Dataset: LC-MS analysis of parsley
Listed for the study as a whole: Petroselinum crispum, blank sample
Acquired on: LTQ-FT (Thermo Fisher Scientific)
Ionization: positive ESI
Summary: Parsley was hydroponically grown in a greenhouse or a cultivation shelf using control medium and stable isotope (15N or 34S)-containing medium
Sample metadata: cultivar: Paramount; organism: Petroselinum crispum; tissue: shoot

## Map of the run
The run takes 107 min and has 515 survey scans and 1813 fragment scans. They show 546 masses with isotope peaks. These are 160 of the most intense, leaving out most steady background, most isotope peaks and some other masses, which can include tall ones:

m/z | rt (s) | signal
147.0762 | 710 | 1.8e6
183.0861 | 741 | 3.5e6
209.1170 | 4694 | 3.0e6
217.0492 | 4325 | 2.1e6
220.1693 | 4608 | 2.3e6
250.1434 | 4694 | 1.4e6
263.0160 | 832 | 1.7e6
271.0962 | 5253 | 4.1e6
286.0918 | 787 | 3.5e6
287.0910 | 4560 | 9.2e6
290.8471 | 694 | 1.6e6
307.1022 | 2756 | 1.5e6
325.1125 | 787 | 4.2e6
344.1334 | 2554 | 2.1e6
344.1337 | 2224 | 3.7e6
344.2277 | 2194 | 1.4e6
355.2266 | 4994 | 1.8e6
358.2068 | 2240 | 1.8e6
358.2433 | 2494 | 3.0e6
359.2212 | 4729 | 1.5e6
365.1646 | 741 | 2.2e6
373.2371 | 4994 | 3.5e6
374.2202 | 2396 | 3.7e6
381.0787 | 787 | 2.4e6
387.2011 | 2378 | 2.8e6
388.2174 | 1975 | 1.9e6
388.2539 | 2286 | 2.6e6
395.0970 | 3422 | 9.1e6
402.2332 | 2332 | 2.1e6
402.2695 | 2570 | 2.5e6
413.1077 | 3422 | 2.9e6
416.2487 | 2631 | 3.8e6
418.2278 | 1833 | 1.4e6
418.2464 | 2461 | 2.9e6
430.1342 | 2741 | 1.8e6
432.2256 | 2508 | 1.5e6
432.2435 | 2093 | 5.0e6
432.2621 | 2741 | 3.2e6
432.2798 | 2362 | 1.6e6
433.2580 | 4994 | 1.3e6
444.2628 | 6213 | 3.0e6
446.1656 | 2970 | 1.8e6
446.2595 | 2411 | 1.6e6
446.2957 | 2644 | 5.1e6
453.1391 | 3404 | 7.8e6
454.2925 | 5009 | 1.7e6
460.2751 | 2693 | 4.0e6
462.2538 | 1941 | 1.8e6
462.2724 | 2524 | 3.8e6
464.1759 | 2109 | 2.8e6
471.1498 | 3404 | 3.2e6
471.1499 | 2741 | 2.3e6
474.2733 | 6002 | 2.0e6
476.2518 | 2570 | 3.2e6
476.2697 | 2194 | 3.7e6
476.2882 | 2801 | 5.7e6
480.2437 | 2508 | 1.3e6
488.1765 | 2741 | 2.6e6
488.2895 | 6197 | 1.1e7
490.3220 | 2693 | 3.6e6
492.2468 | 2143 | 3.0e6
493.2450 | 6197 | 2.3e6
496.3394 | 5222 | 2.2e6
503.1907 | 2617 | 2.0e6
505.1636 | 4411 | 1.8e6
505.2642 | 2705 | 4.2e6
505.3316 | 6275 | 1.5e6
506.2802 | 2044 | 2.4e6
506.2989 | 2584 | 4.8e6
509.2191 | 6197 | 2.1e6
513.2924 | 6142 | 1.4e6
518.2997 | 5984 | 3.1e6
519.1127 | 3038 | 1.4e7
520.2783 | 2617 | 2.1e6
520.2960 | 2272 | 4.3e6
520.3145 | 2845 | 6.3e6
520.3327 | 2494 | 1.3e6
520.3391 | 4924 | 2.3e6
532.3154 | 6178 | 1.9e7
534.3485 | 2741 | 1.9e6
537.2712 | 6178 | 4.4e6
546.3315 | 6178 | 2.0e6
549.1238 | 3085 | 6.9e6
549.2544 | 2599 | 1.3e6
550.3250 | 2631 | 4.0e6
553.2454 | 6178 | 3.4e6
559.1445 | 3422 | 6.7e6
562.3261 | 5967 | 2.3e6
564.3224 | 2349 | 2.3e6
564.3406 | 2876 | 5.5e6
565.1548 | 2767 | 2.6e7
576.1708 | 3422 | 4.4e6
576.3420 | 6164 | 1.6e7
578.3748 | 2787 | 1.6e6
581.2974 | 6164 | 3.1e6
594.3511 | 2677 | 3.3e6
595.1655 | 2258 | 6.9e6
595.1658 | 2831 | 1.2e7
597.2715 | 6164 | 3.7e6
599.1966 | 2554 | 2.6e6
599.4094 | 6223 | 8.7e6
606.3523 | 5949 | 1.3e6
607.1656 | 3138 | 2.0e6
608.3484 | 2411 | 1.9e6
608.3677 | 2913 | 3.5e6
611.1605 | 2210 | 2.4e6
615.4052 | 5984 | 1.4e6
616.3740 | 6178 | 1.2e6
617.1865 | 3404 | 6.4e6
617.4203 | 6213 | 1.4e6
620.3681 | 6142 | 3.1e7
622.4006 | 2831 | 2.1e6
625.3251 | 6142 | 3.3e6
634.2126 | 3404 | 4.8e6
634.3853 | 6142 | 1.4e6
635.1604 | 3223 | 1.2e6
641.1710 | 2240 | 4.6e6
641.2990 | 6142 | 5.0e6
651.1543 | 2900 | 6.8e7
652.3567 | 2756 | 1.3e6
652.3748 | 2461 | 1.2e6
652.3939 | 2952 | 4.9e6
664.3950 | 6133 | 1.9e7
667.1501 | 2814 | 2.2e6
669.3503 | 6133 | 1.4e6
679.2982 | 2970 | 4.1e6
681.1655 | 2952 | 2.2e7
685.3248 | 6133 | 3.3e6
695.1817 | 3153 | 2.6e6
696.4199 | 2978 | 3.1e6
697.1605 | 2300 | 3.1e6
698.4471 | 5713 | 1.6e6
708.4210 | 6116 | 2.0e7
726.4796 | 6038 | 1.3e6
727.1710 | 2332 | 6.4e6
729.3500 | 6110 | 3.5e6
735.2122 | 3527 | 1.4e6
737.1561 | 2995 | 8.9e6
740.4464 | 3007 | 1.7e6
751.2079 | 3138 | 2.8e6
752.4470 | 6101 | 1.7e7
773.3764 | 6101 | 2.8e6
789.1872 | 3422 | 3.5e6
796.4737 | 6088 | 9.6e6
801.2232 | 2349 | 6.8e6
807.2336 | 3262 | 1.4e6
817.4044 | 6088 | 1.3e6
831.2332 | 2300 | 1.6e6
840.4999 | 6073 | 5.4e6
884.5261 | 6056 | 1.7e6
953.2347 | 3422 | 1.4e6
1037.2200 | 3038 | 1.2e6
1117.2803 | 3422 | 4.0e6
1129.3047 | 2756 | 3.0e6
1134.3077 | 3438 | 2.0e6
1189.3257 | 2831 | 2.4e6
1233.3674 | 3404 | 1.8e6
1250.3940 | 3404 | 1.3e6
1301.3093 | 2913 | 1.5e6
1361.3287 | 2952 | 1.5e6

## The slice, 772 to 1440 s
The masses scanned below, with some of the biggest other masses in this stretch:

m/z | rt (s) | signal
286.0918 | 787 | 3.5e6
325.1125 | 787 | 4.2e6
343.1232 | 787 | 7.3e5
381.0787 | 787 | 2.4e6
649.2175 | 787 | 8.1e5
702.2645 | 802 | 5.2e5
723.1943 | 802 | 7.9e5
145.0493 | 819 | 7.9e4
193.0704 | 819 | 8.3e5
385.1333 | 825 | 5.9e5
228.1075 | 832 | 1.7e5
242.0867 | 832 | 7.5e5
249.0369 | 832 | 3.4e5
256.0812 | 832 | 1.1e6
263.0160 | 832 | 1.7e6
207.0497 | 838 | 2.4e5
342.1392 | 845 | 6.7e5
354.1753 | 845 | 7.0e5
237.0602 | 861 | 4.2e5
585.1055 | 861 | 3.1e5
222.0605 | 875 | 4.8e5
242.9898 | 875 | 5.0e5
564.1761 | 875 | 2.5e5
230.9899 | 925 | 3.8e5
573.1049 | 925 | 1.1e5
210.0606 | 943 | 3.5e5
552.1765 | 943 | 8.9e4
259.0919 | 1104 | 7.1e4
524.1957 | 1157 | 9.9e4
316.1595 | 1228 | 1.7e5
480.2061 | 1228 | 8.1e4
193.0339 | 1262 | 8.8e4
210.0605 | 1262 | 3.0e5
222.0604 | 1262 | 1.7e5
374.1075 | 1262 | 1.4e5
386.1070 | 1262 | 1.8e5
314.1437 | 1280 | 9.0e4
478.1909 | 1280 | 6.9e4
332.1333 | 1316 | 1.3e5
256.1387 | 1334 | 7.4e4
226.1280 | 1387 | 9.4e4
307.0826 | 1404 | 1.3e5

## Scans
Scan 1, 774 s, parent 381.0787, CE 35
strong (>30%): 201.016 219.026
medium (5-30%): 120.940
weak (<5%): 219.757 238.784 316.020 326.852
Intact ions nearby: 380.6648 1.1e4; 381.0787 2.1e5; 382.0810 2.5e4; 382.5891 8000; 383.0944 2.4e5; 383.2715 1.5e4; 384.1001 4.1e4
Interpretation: Tentative composition C15H18NaO10+. This scan alone may not settle the call.
Fragment ions: m/z 219.026 C9H8NaO5+ | m/z 201.016 C9H6NaO4+

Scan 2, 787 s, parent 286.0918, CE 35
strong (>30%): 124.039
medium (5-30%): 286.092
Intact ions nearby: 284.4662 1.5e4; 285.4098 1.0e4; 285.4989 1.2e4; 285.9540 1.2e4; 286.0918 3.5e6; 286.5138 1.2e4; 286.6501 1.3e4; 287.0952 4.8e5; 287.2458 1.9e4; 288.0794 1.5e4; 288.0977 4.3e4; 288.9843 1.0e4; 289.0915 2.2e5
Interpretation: Tentative composition C12H16NO7+.
Fragment ions: m/z 286.092 C12H16NO7+ precursor | m/z 124.039 C6H6NO2+

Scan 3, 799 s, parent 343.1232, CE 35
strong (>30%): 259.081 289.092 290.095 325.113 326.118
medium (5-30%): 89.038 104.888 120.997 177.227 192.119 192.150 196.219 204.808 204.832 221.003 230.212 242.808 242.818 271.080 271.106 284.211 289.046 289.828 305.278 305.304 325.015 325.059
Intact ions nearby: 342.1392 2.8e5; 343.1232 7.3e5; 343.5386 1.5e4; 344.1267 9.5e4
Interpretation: Likely formula C12H22O11 ([M+H]+, ion C12H23O11+). Class: Organooxygen compounds.
Ranked candidates for C12H22O11 [M+H]+: O=CC(OC(C=O)C(O)C(O)C(O)CO)C(O)C(O)C(O)CO, p=0.38 | other, p=0.62
Fragment ions: m/z 325.113 C12H21O10+ loss of H2O | m/z 289.092 C12H17O8+ loss of 3 H2O | m/z 271.080 C12H15O7+ | m/z 259.081 C11H15O7+ | m/z 89.038 C7H5+

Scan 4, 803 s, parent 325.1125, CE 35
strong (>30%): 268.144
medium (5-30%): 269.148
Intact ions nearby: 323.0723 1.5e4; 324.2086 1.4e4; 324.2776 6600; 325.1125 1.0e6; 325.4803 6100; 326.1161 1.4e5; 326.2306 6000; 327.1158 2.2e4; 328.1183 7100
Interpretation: Composition C12H21O10+; not identified further. Another ion of the same compound would help confirm this. Some main peaks are unassigned, so the spectrum may be mixed.

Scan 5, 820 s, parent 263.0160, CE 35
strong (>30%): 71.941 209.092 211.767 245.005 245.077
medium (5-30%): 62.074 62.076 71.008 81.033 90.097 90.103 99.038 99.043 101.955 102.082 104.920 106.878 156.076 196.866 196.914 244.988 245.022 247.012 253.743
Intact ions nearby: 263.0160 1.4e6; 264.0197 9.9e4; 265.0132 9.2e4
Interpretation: Mass differences fit H2O to 245.005.

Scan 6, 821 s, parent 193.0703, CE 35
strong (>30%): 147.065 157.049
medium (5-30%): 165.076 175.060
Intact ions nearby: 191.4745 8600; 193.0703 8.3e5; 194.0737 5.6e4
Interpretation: Tentatively Quinic acid, O=C(O)C1(O)CC(O)C(O)C(O)C1 (C7H12O6, [M+H]+).
Ranked candidates for C7H12O6 [M+H]+: Quinic acid, O=C(O)C1(O)CC(O)C(O)C(O)C1, p=0.53 | 3,4,5-trihydroxy-6-methyloxane-2-carboxylic acid, CC1OC(C(=O)O)C(O)C(O)C1O, p=0.04 | other, p=0.43
Fragment ions: m/z 175.060 C7H11O5+ loss of H2O | m/z 165.076 C6H13O5+ loss of CO | m/z 157.049 C7H9O4+ loss of 2 H2O | m/z 147.065 C6H11O4+ loss of CH2O2

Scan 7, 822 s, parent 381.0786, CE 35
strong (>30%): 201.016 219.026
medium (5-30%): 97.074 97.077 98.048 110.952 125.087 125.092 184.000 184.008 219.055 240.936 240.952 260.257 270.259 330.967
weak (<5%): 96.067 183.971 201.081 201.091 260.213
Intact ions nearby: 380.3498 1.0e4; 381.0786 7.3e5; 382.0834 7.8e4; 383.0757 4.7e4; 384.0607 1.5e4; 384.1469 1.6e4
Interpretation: This mass peaks at the same time as that of scan 3, and together they fit one molecule, C12H22O11, as [M+H]+ there and [M+K]+ here. Going by this scan only: Tentative composition C15H18NaO10+. This scan alone may not settle the call.
Fragment ions: m/z 219.026 C9H8NaO5+ | m/z 201.091 C13H13O2+ | m/z 201.016 C9H6NaO4+

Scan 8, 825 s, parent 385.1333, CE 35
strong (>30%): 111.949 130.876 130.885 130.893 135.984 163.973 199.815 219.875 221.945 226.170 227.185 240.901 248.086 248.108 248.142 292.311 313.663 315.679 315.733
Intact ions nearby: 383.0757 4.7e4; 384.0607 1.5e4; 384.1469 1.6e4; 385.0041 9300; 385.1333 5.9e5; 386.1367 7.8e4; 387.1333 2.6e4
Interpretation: Tentative composition C14H25O12+. This scan alone may not settle the call. Some main peaks are unassigned, so the spectrum may be mixed.

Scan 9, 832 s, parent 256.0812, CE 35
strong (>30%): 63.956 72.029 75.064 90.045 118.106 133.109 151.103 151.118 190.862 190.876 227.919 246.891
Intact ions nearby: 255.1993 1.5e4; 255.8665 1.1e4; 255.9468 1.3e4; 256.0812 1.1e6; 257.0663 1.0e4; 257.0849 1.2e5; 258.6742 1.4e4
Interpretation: Tentative composition C11H14NO6+. This scan alone may not settle the call. Some main peaks are unassigned, so the spectrum may be mixed.

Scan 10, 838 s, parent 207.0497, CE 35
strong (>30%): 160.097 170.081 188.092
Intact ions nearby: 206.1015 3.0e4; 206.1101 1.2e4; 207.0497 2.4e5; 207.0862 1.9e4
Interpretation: No confident match or formula.

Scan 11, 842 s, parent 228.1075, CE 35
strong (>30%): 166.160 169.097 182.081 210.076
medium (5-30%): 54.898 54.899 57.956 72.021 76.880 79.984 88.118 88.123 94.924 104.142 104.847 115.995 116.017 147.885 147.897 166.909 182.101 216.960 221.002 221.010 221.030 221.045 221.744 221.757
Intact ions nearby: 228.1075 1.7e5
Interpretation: Mass differences fit CH2O2 to 182.101.

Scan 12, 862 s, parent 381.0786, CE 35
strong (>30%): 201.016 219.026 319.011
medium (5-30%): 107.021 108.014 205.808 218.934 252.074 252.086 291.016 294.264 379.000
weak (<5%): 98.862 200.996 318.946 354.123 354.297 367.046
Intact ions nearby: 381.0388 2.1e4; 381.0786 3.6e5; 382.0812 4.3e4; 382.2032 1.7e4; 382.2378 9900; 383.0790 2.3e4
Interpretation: This mass peaks at the same time as that of scan 3, and together they fit one molecule, C12H22O11, as [M+H]+ there and [M+K]+ here. From this scan alone: Mass differences fit C6H10O5 to 219.026, C6H12O6 to 201.016.

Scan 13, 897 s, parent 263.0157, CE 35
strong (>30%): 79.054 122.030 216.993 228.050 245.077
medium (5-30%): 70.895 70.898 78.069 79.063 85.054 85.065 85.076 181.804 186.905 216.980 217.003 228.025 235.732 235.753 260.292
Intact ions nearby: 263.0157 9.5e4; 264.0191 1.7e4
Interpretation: Unknown.

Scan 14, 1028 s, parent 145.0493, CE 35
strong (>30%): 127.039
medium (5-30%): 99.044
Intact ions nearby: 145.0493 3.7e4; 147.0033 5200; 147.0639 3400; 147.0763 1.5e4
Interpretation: Mass differences fit H2O to 127.039, CH2O2 to 99.044. Candidate ion formulas, none certain: C6H9O4+, score 0.97. If right, neutral C6H8O4, [M+H]+. If C6H9O4+: fragments: 127.039 C6H7O3+, 99.044 C5H7O2+.

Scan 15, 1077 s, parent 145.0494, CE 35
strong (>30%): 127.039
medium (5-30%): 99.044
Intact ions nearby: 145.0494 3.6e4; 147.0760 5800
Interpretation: Composition C6H9O4+; not identified further.
Fragment ions: m/z 127.039 C6H7O3+ loss of H2O | m/z 99.044 C5H7O2+ loss of CH2O2

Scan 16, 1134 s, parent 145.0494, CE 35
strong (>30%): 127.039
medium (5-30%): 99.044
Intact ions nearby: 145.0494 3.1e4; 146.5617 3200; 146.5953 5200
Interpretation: Composition C6H9O4+; not identified further. This scan alone may not settle the call.
Fragment ions: m/z 127.039 C6H7O3+ loss of H2O | m/z 99.044 C5H7O2+ loss of CH2O2

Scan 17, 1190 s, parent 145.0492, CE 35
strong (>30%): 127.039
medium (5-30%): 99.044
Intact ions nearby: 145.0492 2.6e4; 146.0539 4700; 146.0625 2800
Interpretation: Composition C6H9O4+; not identified further. This scan alone may not settle the call.
Fragment ions: m/z 127.039 C6H7O3+ loss of H2O | m/z 99.044 C5H7O2+ loss of CH2O2

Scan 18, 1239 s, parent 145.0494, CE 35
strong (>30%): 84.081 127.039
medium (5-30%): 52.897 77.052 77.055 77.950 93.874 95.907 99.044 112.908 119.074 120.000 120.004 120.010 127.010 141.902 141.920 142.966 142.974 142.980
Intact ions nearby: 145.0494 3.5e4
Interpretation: Mass differences fit H2O to 127.039, CH2O2 to 99.044.

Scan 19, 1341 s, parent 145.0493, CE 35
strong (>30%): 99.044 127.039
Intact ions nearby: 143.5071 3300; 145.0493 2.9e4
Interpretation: Composition C6H9O4+; not identified further.
Fragment ions: m/z 127.039 C6H7O3+ loss of H2O | m/z 99.044 C5H7O2+ loss of CH2O2

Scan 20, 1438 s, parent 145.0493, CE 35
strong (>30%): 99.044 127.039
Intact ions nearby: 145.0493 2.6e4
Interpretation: Composition C6H9O4+; not identified further.
Fragment ions: m/z 127.039 C6H7O3+ loss of H2O | m/z 99.044 C5H7O2+ loss of CH2O2

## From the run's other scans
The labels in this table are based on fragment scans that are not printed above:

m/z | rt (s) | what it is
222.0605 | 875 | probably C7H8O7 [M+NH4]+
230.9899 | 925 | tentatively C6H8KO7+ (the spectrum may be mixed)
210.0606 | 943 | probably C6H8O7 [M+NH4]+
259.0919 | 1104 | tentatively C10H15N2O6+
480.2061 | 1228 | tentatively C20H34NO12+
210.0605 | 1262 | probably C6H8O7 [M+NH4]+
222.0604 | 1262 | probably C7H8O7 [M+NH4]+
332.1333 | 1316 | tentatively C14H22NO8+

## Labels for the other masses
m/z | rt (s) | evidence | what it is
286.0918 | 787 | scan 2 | tentatively C12H16NO7+
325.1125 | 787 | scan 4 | probably C12H21O10+ (the spectrum may be mixed)
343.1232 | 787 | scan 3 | probably C12H22O11 [M+H]+
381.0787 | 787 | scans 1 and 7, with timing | tentatively C15H18NaO10+, though it may just be [M+K]+ of the molecule that gives 343.1232 (C12H22O11)
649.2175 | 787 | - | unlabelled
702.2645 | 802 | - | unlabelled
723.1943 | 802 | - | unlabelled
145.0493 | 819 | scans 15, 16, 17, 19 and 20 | C6H9O4+
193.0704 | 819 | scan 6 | tentatively Quinic acid, C7H12O6 [M+H]+
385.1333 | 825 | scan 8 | tentatively C14H25O12+ (the spectrum may be mixed)
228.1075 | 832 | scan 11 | unlabelled
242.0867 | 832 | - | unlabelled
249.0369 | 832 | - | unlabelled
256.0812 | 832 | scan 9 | tentatively C11H14NO6+ (the spectrum may be mixed)
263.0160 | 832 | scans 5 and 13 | unlabelled
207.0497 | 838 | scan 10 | unlabelled
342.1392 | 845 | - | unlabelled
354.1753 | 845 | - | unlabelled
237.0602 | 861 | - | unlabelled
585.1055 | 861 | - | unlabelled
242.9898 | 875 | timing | probably [M+K]+ of the molecule that gives 222.0605 (C7H8O7)
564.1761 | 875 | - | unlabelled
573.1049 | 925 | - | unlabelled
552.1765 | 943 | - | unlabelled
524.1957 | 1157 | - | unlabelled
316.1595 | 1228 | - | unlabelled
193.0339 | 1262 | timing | probably [M+H]+ of the molecule that gives 210.0605 (C6H8O7)
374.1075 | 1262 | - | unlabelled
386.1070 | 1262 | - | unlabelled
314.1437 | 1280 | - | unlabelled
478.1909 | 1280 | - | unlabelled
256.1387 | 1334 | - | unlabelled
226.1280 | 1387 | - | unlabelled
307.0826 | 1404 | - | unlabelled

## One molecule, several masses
- At 875 s, 2 masses probably come from one molecule, C7H8O7: 222.0605 [M+NH4]+ and 242.9898 [M+K]+.
- At 1262 s, 2 masses probably come from one molecule, C6H8O7: 210.0605 [M+NH4]+ and 193.0339 [M+H]+.